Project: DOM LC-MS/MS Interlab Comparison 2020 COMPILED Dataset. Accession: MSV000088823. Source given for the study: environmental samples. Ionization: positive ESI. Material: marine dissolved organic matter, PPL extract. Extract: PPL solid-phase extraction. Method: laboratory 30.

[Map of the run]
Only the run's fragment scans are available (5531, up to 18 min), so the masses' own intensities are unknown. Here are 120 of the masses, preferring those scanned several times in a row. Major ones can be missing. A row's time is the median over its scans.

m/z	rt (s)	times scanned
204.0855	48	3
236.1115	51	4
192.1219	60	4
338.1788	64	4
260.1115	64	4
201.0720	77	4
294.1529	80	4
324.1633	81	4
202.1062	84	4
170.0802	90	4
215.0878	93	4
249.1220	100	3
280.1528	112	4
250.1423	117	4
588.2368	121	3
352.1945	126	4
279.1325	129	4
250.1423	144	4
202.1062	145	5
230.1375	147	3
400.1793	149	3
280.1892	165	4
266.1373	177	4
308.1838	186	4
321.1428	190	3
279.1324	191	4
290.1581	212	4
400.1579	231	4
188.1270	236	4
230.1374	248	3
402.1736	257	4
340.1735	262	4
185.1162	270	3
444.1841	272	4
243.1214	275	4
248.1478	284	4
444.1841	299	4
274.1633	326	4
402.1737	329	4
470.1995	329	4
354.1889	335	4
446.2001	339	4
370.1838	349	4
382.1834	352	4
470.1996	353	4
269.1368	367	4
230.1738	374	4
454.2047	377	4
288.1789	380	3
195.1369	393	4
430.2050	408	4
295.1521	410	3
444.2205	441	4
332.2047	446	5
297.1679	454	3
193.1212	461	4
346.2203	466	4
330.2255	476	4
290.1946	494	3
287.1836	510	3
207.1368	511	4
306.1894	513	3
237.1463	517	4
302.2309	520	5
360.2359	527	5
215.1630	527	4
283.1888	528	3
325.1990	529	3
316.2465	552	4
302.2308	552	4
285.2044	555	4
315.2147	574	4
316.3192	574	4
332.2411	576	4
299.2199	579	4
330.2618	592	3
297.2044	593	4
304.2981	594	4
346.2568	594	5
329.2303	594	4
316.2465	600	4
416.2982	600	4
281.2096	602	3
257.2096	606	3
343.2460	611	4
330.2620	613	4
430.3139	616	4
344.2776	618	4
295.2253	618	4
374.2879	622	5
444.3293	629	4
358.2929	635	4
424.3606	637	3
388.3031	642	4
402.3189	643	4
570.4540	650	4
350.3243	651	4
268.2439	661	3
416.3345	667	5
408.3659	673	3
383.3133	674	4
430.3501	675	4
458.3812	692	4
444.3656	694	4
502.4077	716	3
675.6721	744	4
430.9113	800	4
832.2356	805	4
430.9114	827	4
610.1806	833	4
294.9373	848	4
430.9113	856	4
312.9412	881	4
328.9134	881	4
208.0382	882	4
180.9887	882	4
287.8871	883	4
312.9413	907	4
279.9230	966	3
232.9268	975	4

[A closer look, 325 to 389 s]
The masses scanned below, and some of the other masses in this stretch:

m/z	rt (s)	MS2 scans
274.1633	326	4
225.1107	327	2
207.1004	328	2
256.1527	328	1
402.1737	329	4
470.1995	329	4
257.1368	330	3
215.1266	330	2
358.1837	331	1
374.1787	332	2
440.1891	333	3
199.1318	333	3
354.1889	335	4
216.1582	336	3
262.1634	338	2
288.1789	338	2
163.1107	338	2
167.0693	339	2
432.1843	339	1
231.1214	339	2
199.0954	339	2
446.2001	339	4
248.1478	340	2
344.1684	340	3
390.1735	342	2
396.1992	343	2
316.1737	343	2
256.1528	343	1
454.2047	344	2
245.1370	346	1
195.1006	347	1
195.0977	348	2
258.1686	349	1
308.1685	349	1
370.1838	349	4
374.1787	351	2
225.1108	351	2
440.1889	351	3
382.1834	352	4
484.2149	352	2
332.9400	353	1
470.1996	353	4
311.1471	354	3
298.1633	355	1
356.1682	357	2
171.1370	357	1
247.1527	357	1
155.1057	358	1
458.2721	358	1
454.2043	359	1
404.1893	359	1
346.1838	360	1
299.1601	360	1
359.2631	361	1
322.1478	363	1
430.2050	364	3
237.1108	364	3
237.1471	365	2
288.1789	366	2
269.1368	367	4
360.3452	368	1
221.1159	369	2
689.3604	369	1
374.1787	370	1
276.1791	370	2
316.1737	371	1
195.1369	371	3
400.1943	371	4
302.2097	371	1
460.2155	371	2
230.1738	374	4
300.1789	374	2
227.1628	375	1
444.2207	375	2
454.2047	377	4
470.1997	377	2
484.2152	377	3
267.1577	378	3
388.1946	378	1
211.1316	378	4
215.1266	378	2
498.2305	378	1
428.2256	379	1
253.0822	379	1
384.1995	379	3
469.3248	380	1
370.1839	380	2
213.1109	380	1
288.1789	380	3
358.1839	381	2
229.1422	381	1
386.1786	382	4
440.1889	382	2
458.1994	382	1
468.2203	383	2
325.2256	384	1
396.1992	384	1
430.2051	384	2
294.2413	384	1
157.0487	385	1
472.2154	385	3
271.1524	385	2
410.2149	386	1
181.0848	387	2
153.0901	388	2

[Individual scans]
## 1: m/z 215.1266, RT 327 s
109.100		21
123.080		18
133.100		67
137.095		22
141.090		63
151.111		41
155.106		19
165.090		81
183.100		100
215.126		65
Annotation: Ion formula C11H19O4+; adduct and structure open. A better scan would help confirm this.
Peak formulas, by exact mass: 215.126 precursor; 183.100 C10H15O3+ loss of CH4O; 165.090 C10H13O2+; 155.106 C9H15O2+ loss of C2H4O2; 151.111 C10H15O+ loss of CH2O2 + H2O; 141.090 C8H13O2+ loss of C3H6O2; 137.095 C9H13O+ loss of C2H6O3; 133.100 C10H13+; 123.080 C8H11O+ loss of C3H8O3; 109.100 C8H13+

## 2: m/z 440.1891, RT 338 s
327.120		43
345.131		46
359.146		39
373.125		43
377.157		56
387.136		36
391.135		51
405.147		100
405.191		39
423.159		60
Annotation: Ion formula C21H30NO9+; adduct and structure open.
Peak formulas, by exact mass: 391.135 C20H23O8+; 377.157 C20H25O7+ loss of CH5NO2; 373.125 C20H21O7+; 345.131 C19H21O6+; 327.120 C19H19O5+

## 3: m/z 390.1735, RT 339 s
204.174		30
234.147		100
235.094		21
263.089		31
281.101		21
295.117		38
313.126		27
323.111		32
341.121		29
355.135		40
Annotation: Ion formula C17H28NO9+; adduct and structure open.
Peak formulas, by exact mass: 341.121 C16H21O8+; 323.111 C16H19O7+; 313.126 C15H21O7+ loss of C2H7NO2; 295.117 C15H19O6+; 263.089 C14H15O5+; 234.147 C14H20NO2+; 204.174 C14H22N+

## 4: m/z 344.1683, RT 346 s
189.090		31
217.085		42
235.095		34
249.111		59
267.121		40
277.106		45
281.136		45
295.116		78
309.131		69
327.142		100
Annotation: Ion C16H26NO7+, likely [M+NH4]+ of C16H22O7; structure open.
Peak formulas, by exact mass: 327.142 C16H23O7+ loss of NH3; 309.131 C16H21O6+ loss of H2O + NH3; 295.116 C15H19O6+; 281.136 C15H21O5+ loss of CH5NO2; 277.106 C15H17O5+; 267.121 C14H19O5+ loss of C2H7NO2; 249.111 C14H17O4+; 235.095 C13H15O4+; 217.085 C13H13O3+; 189.090 C12H13O2+

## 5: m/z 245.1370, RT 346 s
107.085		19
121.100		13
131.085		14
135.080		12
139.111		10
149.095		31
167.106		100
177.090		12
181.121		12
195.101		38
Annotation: Ion C12H21O5+, likely [M+H]+ of C12H20O5; structure open.
Peak formulas, by exact mass: 195.101 C11H15O3+; 181.121 C11H17O2+ loss of CH2O2 + H2O; 177.090 C11H13O2+; 167.106 C10H15O2+ loss of C2H6O3; 149.095 C10H13O+; 139.111 C9H15O+; 135.080 C9H11O+; 131.085 C10H11+; 121.100 C9H13+; 107.085 C8H11+

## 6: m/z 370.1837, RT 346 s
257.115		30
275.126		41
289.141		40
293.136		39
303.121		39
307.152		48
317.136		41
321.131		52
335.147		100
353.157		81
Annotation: Ion formula C18H28NO7+; adduct and structure open.
Peak formulas, by exact mass: 353.157 C18H25O7+ loss of NH3; 335.147 C18H23O6+ loss of H2O + NH3; 321.131 C17H21O6+; 317.136 C18H21O5+ loss of 2 H2O + NH3; 307.152 C17H23O5+ loss of CH5NO2; 303.121 C17H19O5+; 293.136 C16H21O5+ loss of C2H7NO2; 289.141 C17H21O4+; 275.126 C16H19O4+; 257.115 C16H17O3+

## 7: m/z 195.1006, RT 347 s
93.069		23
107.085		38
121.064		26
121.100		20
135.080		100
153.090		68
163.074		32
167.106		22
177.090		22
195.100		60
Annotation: Ion formula C11H15O3+; adduct and structure open. Possibly formed in the source.
Peak formulas, by exact mass: 195.100 precursor; 177.090 C11H13O2+ loss of H2O; 167.106 C10H15O2+ loss of CO; 163.074 C10H11O2+ loss of CH4O; 153.090 C9H13O2+ loss of C2H2O; 135.080 C9H11O+ loss of C2H4O2; 121.100 C9H13+ loss of C2H2O3; 121.064 C8H9O+ loss of C3H6O2; 107.085 C8H11+ loss of C3H4O3; 93.069 C7H9+

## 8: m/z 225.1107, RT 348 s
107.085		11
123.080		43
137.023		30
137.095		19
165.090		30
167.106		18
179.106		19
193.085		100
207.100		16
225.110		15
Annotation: Ion formula C12H17O4+; adduct and structure open.
Peak formulas, by exact mass: 225.110 precursor; 207.100 C12H15O3+ loss of H2O; 193.085 C11H13O3+ loss of CH4O; 179.106 C11H15O2+ loss of CH2O2; 167.106 C10H15O2+ loss of C2H2O2; 165.090 C10H13O2+ loss of C2H4O2; 137.095 C9H13O+ loss of C3H4O3; 137.023 C7H5O3+ loss of C5H12O; 123.080 C8H11O+; 107.085 C8H11+

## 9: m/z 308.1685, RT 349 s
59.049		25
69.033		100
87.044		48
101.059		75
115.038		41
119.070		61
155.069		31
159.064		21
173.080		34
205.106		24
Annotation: Ion C13H26NO7+, likely [M+NH4]+ of C13H22O7; structure open. Likely class: Carboxylic acids and derivatives.
Peak formulas, by exact mass: 205.106 C9H17O5+; 173.080 C8H13O4+; 159.064 C7H11O4+; 155.069 C8H11O3+; 119.070 C5H11O3+; 115.038 C5H7O3+; 101.059 C5H9O2+; 87.044 C4H7O2+; 69.033 C4H5O+; 59.049 C3H7O+
Candidates for C13H22O7 [M+NH4]+, with the chance of each: COC(=O)CC(C)OC(=O)CC(C)OC(=O)CC(C)O 46%; something else 54%

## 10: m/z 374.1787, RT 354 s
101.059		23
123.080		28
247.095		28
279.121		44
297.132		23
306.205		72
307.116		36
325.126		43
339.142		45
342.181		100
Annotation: Ion C17H28NO8+, likely [M+NH4]+ of C17H24O8; structure open.
Peak formulas, by exact mass: 339.142 C17H23O7+ loss of H2O + NH3; 325.126 C16H21O7+; 307.116 C16H19O6+; 297.132 C15H21O6+ loss of C2H7NO2; 279.121 C15H19O5+; 247.095 C14H15O4+; 123.080 C8H11O+; 101.059 C5H9O2+

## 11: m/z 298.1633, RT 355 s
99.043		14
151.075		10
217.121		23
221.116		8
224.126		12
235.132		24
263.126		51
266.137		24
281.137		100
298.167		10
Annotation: Ion formula C15H24NO5+; adduct and structure open.
Peak formulas, by exact mass: 281.137 C15H21O5+ loss of NH3; 266.137 C14H20NO4+ loss of CH4O; 263.126 C15H19O4+ loss of H2O + NH3; 235.132 C14H19O3+ loss of CH5NO2; 224.126 C12H18NO3+ loss of C3H6O2; 221.116 C13H17O3+ loss of C2H7NO2; 217.121 C14H17O2+; 151.075 C9H11O2+; 99.043 C5H7O2+

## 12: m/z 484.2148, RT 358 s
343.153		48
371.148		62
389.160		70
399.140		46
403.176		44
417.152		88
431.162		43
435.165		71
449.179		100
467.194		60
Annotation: Ion formula C23H34NO10+; adduct and structure open.
Peak formulas, by exact mass: 449.179 C23H29O9+ loss of H2O + NH3; 417.152 C22H25O8+; 399.140 C22H23O7+; 371.148 C21H23O6+; 343.153 C20H23O5+

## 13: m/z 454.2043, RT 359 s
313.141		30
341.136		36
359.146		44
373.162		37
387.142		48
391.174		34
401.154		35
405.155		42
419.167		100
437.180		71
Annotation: Ion C22H32NO9+, likely [M+NH4]+ of C22H28O9; structure open.
Peak formulas, by exact mass: 419.167 C22H27O8+ loss of H2O + NH3; 391.174 C21H27O7+ loss of CH5NO2; 387.142 C21H23O7+; 373.162 C21H25O6+; 359.146 C20H23O6+; 341.136 C20H21O5+; 313.141 C19H21O4+

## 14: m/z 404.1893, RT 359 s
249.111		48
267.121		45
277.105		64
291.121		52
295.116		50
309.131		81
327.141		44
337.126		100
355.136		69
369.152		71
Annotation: Ion C18H30NO9+, likely [M+NH4]+ of C18H26O9; structure open.
Peak formulas, by exact mass: 369.152 C18H25O8+ loss of H2O + NH3; 355.136 C17H23O8+; 337.126 C17H21O7+; 327.141 C16H23O7+ loss of C2H7NO2; 309.131 C16H21O6+; 295.116 C15H19O6+; 291.121 C16H19O5+; 277.105 C15H17O5+; 267.121 C14H19O5+

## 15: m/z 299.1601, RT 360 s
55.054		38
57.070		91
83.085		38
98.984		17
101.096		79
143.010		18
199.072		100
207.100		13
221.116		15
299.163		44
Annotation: Ion formula C12H28O6P+; adduct and structure open. Likely class: Organic phosphoric acids and derivatives.
Peak formulas, by exact mass: 299.163 precursor; 199.072 C6H16O5P+; 143.010 C2H8O5P+; 101.096 C6H13O+; 98.984 H4O4P+; 83.085 C6H11+; 57.070 C4H9+; 55.054 C4H7+

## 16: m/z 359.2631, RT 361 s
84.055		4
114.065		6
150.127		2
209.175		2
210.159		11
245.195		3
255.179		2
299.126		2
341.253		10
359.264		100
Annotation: Ion C17H35N4O4+, likely [M+H]+ of C17H34N4O4; structure open.
Peak formulas, by exact mass: 359.264 precursor; 341.253 C17H33N4O3+ loss of H2O; 255.179 C12H23N4O2+; 245.195 C11H25N4O2+; 210.159 C11H20N3O+; 209.175 C11H21N4+; 150.127 C10H16N+; 114.065 C4H8N3O+; 84.055 C3H6N3+

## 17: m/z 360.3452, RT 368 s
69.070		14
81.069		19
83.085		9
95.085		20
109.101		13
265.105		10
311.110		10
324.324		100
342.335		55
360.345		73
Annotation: Ion C21H46NO3+, likely [M+H]+ of C21H45NO3; structure open.
Peak formulas, by exact mass: 360.345 precursor; 342.335 C21H44NO2+ loss of H2O; 324.324 C21H42NO+ loss of 2 H2O; 109.101 C8H13+; 95.085 C7H11+; 83.085 C6H11+; 81.069 C6H9+; 69.070 C5H9+

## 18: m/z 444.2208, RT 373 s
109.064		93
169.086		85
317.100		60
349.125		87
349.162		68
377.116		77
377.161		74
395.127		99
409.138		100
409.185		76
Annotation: Ion formula C21H34NO9+; adduct and structure open. A better scan would help confirm this.

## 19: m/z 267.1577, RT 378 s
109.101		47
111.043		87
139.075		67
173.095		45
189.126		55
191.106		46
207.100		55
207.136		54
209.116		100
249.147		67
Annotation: Ion formula C15H23O4+; adduct and structure open.
Peak formulas, by exact mass: 249.147 C15H21O3+ loss of H2O; 209.116 C12H17O3+ loss of C3H6O; 207.136 C13H19O2+ loss of C2H4O2; 207.100 C12H15O3+ loss of C3H8O; 191.106 C12H15O2+ loss of C3H8O2; 189.126 C13H17O+ loss of C2H6O3; 173.095 C12H13O+; 139.075 C8H11O2+; 111.043 C6H7O2+; 109.101 C8H13+

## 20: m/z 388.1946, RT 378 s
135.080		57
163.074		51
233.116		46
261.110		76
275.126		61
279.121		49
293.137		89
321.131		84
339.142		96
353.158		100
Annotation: Ion C18H30NO8+, likely [M+NH4]+ of C18H26O8; structure open.
Peak formulas, by exact mass: 353.158 C18H25O7+ loss of H2O + NH3; 339.142 C17H23O7+; 321.131 C17H21O6+; 293.137 C16H21O5+; 279.121 C15H19O5+; 275.126 C16H19O4+; 261.110 C15H17O4+; 163.074 C10H11O2+; 135.080 C9H11O+

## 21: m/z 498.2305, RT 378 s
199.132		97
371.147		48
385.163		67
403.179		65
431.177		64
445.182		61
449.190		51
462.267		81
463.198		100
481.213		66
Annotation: Tentative composition C24H36NO10+.
Peak formulas, by exact mass: 445.182 C24H29O8+ loss of 2 H2O + NH3; 431.177 C19H29NO10+•; 385.163 C22H25O6+; 371.147 C21H23O6+; 199.132 C11H19O3+

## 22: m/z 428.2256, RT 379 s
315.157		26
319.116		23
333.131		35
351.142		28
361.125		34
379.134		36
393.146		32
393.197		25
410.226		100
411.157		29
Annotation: Ion C21H34NO8+, likely [M+NH4]+ of C21H30O8; structure open. Much of the strong signal is not assigned to this ion.

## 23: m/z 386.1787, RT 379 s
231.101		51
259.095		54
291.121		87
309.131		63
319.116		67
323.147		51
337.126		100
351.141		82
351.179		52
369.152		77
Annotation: Ion C18H28NO8+, likely [M+NH4]+ of C18H24O8; structure open.
Peak formulas, by exact mass: 369.152 C18H25O8+ loss of NH3; 351.141 C18H23O7+ loss of H2O + NH3; 337.126 C17H21O7+; 323.147 C17H23O6+ loss of CH5NO2; 319.116 C17H19O6+; 309.131 C16H21O6+ loss of C2H7NO2; 291.121 C16H19O5+; 259.095 C15H15O4+

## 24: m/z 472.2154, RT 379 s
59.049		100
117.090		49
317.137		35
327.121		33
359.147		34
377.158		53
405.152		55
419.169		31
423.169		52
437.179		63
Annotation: Ion C22H34NO10+, likely [M+NH4]+ of C22H30O10; structure open.
Peak formulas, by exact mass: 437.179 C22H29O9+ loss of H2O + NH3; 405.152 C21H25O8+; 377.158 C20H25O7+; 359.147 C20H23O6+; 327.121 C19H19O5+; 117.090 C6H13O2+; 59.049 C3H7O+

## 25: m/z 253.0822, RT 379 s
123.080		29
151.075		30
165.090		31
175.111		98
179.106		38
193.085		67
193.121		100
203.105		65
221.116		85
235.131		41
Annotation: Ion formula C11H18KO4+; adduct and structure open. This ion alone may not settle the call.

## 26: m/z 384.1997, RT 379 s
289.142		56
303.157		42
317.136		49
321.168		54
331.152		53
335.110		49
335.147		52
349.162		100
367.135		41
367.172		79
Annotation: Ion C19H30NO7+, likely [M+NH4]+ of C19H26O7; structure open.
Peak formulas, by exact mass: 367.172 C19H27O7+ loss of NH3; 349.162 C19H25O6+ loss of H2O + NH3; 335.147 C18H23O6+; 331.152 C19H23O5+ loss of 2 H2O + NH3; 321.168 C18H25O5+ loss of CH5NO2; 317.136 C18H21O5+; 303.157 C18H23O4+; 289.142 C17H21O4+

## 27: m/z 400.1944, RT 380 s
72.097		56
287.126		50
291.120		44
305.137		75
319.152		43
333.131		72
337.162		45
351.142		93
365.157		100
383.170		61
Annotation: Ion formula C19H30NO8+; adduct and structure open.
Peak formulas, by exact mass: 365.157 C19H25O7+ loss of H2O + NH3; 351.142 C18H23O7+; 337.162 C18H25O6+ loss of CH5NO2; 333.131 C18H21O6+; 319.152 C18H23O5+; 305.137 C17H21O5+; 291.120 C16H19O5+; 287.126 C17H19O4+

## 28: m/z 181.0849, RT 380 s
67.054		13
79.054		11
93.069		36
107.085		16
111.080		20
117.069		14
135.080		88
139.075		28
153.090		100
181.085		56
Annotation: Ion formula C10H13O3+; adduct and structure open.
Peak formulas, by exact mass: 181.085 precursor; 153.090 C9H13O2+ loss of CO; 139.075 C8H11O2+ loss of C2H2O; 135.080 C9H11O+ loss of CH2O2; 117.069 C9H9+ loss of CH2O2 + H2O; 111.080 C7H11O+ loss of C3H2O2; 107.085 C8H11+ loss of C2H2O3; 93.069 C7H9+ loss of C3H4O3; 79.054 C6H7+; 67.054 C5H7+

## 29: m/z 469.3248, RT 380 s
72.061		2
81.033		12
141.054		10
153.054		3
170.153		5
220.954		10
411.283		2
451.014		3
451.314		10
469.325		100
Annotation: Tentative composition C25H45N2O6+.
Peak formulas, by exact mass: 469.325 precursor; 451.314 C25H43N2O5+ loss of H2O; 411.283 C22H39N2O5+ loss of C3H6O; 170.153 C10H20NO+; 153.054 C8H9O3+; 141.054 C7H9O3+; 81.033 C5H5O+

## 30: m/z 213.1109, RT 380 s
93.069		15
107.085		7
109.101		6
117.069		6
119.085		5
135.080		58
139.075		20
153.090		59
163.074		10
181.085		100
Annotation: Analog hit: 2,6-Dimethoxy-4-methylphenol | COc1cc(C)cc(OC)c1O | [M+H]+ | delta +44.0262 | +C2H4O. 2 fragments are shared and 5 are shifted. Likely C11H16O4, observed as [M+H]+. The formula is firmer than the structure.
Peak formulas, by exact mass: 181.085 C10H13O3+ loss of CH4O; 153.090 C9H13O2+ loss of C2H4O2; 139.075 C8H11O2+ loss of C3H6O2; 135.080 C9H11O+ loss of C2H6O3

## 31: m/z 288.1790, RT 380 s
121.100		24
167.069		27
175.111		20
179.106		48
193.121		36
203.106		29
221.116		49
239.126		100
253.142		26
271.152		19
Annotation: Ion formula C14H26NO5+; adduct and structure open.
Peak formulas, by exact mass: 271.152 C14H23O5+ loss of NH3; 253.142 C14H21O4+ loss of H2O + NH3; 239.126 C13H19O4+; 221.116 C13H17O3+; 203.106 C13H15O2+; 193.121 C12H17O2+; 179.106 C11H15O2+; 175.111 C12H15O+; 121.100 C9H13+

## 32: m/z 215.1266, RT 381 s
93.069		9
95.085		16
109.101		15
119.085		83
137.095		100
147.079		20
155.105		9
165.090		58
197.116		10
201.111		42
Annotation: Ion C11H19O4+, likely [M+H]+ of C11H18O4; structure open.
Peak formulas, by exact mass: 201.111 C10H17O4+ loss of CH2; 197.116 C11H17O3+ loss of H2O; 165.090 C10H13O2+; 155.105 C9H15O2+ loss of C2H4O2; 147.079 C10H11O+; 137.095 C9H13O+ loss of C2H6O3; 119.085 C9H11+; 109.101 C8H13+; 95.085 C7H11+; 93.069 C7H9+
Candidates for C11H18O4 [M+H]+, with the chance of each: 3-cyclohexyl-4-methoxy-4-oxobutanoic acid, COC(=O)C(CC(=O)O)C1CCCCC1 8%; 2-(cyclohexylmethyl)-3-methoxy-3-oxopropanoic acid, COC(=O)C(CC1CCCCC1)C(=O)O 4%; something else 88%

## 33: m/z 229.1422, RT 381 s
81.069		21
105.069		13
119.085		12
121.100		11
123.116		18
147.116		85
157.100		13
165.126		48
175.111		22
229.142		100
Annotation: [M+H]+ of C12H20O4. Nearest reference: FA 12:2;O2; the fit is partial. (fatty acid).
Peak formulas, by exact mass: 229.142 precursor; 175.111 C12H15O+ loss of 3 H2O; 165.126 C11H17O+ loss of CH2O2 + H2O; 157.100 C12H13+; 147.116 C11H15+; 123.116 C9H15+; 121.100 C9H13+; 119.085 C9H11+; 105.069 C8H9+; 81.069 C6H9+

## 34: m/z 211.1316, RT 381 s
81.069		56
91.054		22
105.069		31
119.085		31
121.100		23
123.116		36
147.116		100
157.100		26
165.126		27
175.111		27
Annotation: Ion formula C12H19O3+; adduct and structure open.
Peak formulas, by exact mass: 175.111 C12H15O+ loss of 2 H2O; 165.126 C11H17O+ loss of CH2O2; 157.100 C12H13+ loss of 3 H2O; 147.116 C11H15+ loss of CH2O2 + H2O; 123.116 C9H15+ loss of C3H4O3; 121.100 C9H13+ loss of C3H6O3; 119.085 C9H11+ loss of C3H8O3; 105.069 C8H9+; 91.054 C7H7+; 81.069 C6H9+

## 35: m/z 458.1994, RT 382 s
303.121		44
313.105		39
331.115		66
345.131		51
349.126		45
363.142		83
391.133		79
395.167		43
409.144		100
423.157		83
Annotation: Ion C21H32NO10+, likely [M+NH4]+ of C21H28O10; structure open.
Peak formulas, by exact mass: 395.167 C20H27O8+ loss of CH5NO2; 363.142 C19H23O7+; 349.126 C18H21O7+; 345.131 C19H21O6+; 331.115 C18H19O6+; 313.105 C18H17O5+

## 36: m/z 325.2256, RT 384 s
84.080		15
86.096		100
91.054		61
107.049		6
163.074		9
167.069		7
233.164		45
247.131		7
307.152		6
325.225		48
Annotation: [M]+ of C21H29N2O; probably Denatonium, CC[N+](CC)(CC(=O)Nc1c(C)cccc1C)Cc1ccccc1 or a near isomer.
Peak formulas, by exact mass: 325.225 precursor; 233.164 C14H21N2O+ loss of C7H8; 107.049 C7H7O+; 91.054 C7H7+; 86.096 C5H12N+; 84.080 C5H10N+
Candidates for C21H29N2O [M]+, with the chance of each: Denatonium, CC[N+](CC)(CC(=O)Nc1c(C)cccc1C)Cc1ccccc1 46%; something else 54%

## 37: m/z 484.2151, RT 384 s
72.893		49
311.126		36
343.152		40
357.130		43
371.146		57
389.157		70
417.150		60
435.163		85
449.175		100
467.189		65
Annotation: Ion C23H34NO10+, likely [M+NH4]+ of C23H30O10; structure open.
Peak formulas, by exact mass: 467.189 C23H31O10+ loss of NH3; 435.163 C22H27O9+; 389.157 C21H25O7+; 371.146 C21H23O6+; 357.130 C20H21O6+; 343.152 C20H23O5+

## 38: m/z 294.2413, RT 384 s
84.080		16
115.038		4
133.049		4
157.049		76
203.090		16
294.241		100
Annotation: By mass alone: 84.080 C5H10N+. Possible markers: 84.080 (lysine or pipecolate immonium).

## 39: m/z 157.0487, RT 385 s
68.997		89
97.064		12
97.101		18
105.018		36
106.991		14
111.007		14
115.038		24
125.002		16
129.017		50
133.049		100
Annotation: Ion formula C7H9O4+; adduct and structure open.
Peak formulas, by exact mass: 129.017 C5H5O4+ loss of C2H4; 115.038 C5H7O3+ loss of C2H2O; 111.007 C5H3O3+ loss of C2H6O; 105.018 C3H5O4+ loss of C4H4; 68.997 C3HO2+ loss of C4H8O2

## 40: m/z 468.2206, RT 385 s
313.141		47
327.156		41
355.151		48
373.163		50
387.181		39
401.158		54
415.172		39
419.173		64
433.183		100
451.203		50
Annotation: Tentative composition C23H34NO9+. This ion alone may not settle the call.
Peak formulas, by exact mass: 433.183 C23H29O8+ loss of H2O + NH3; 415.172 C23H27O7+ loss of 2 H2O + NH3; 401.158 C22H25O7+; 355.151 C21H23O5+; 327.156 C20H23O4+

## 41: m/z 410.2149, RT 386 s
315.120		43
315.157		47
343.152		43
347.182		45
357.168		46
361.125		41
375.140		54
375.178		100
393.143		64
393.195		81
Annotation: Losses from the precursor: H2O + NH3 to 375.178.

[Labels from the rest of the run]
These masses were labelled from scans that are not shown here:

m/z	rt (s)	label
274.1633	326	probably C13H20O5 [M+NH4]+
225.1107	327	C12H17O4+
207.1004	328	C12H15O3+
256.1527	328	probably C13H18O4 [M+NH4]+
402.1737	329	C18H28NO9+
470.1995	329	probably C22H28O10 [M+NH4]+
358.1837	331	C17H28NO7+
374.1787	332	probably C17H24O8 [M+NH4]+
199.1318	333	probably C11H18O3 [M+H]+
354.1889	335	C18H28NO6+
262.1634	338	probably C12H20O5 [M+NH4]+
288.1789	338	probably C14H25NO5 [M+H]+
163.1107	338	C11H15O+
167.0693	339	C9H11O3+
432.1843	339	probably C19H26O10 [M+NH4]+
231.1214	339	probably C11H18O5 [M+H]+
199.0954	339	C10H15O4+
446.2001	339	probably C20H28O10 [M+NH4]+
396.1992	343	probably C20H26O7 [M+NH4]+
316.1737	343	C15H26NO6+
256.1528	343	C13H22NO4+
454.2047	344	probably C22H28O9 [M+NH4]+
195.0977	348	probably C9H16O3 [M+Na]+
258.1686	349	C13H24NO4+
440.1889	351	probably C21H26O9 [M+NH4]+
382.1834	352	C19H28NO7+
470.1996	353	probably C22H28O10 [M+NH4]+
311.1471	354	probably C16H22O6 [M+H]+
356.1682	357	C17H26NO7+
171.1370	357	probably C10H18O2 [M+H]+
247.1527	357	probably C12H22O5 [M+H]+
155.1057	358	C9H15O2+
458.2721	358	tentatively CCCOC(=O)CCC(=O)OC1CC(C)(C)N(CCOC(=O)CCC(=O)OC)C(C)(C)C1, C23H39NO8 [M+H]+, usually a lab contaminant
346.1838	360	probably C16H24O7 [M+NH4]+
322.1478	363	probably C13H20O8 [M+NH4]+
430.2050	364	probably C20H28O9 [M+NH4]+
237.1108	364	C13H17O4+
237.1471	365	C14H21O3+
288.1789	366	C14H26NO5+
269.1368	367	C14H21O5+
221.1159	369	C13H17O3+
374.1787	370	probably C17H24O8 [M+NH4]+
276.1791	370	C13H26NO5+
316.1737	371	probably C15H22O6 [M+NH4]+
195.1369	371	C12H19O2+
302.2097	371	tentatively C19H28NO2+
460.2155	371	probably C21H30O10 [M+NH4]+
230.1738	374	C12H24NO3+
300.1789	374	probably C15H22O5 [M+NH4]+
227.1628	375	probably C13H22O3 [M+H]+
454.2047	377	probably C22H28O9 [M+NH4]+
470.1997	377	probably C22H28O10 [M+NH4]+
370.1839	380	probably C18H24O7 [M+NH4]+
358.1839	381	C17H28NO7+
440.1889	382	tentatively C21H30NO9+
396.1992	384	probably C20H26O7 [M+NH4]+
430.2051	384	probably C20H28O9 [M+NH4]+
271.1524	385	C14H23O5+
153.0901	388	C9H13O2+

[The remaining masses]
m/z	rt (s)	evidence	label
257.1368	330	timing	probably [M+H]+ of the molecule that gives 274.1633 (C13H20O5)
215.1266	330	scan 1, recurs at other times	probably C11H19O4+ (perhaps background, or a peak's tail)
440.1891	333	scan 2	C21H30NO9+
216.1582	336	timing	probably [M+NH4]+ of the molecule that gives 199.1318 (C11H18O3)
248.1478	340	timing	probably [M+NH4]+ of the molecule that gives 231.1214 (C11H18O5)
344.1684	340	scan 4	probably C16H22O7 [M+NH4]+
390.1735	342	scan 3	C17H28NO9+
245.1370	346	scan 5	probably C12H20O5 [M+H]+
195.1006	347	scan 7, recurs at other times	C11H15O3+ (perhaps background, or a peak's tail)
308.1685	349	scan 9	probably C13H22O7 [M+NH4]+
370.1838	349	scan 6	C18H28NO7+
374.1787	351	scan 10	probably C17H24O8 [M+NH4]+
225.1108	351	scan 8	C12H17O4+
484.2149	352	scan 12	C23H34NO10+
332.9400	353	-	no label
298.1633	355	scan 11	C15H24NO5+
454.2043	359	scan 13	probably C22H28O9 [M+NH4]+
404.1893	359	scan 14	probably C18H26O9 [M+NH4]+
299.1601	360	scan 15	C12H28O6P+
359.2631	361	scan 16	probably C17H34N4O4 [M+H]+
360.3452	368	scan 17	probably C21H45NO3 [M+H]+
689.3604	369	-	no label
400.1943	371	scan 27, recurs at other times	C19H30NO8+ (perhaps background, or a peak's tail)
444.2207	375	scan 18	probably C21H34NO9+
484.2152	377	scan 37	probably C23H30O10 [M+NH4]+
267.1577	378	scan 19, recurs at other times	C15H23O4+ (perhaps background, or a peak's tail)
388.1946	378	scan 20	probably C18H26O8 [M+NH4]+
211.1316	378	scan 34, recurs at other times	C12H19O3+ (perhaps background, or a peak's tail)
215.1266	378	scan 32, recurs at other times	probably C11H18O4 [M+H]+ (perhaps background, or a peak's tail)
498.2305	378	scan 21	tentatively C24H36NO10+
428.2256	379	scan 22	probably C21H30O8 [M+NH4]+ (the spectrum may be mixed)
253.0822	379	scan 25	probably C11H18KO4+
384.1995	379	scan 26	probably C19H26O7 [M+NH4]+
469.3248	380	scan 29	tentatively C25H45N2O6+
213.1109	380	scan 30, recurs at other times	probably C11H16O4 [M+H]+ (perhaps background, or a peak's tail)
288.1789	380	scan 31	C14H26NO5+
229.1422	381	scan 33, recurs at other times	tentatively FA 12:2;O2 or an isomer, C12H20O4 [M+H]+ (perhaps background, or a peak's tail)
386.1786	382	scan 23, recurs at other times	probably C18H24O8 [M+NH4]+ (perhaps background, or a peak's tail)
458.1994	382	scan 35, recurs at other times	probably C21H28O10 [M+NH4]+ (perhaps background, or a peak's tail)
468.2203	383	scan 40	tentatively C23H34NO9+
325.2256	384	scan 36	likely Denatonium or an isomer, C21H29N2O [M]+, usually a lab contaminant
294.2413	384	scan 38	no label
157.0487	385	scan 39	C7H9O4+
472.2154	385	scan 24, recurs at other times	probably C22H30O10 [M+NH4]+ (perhaps background, or a peak's tail)
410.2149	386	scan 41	no label
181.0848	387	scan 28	C10H13O3+

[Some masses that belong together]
- At 326 s, 2 masses probably come from one molecule, C13H20O5: 274.1633 [M+NH4]+ and 257.1368 [M+H]+.
- At 333 s, 2 masses probably come from one molecule, C11H18O3: 199.1318 [M+H]+ and 216.1582 [M+NH4]+.
- At 339 s, 2 masses probably come from one molecule, C11H18O5: 231.1214 [M+H]+ and 248.1478 [M+NH4]+.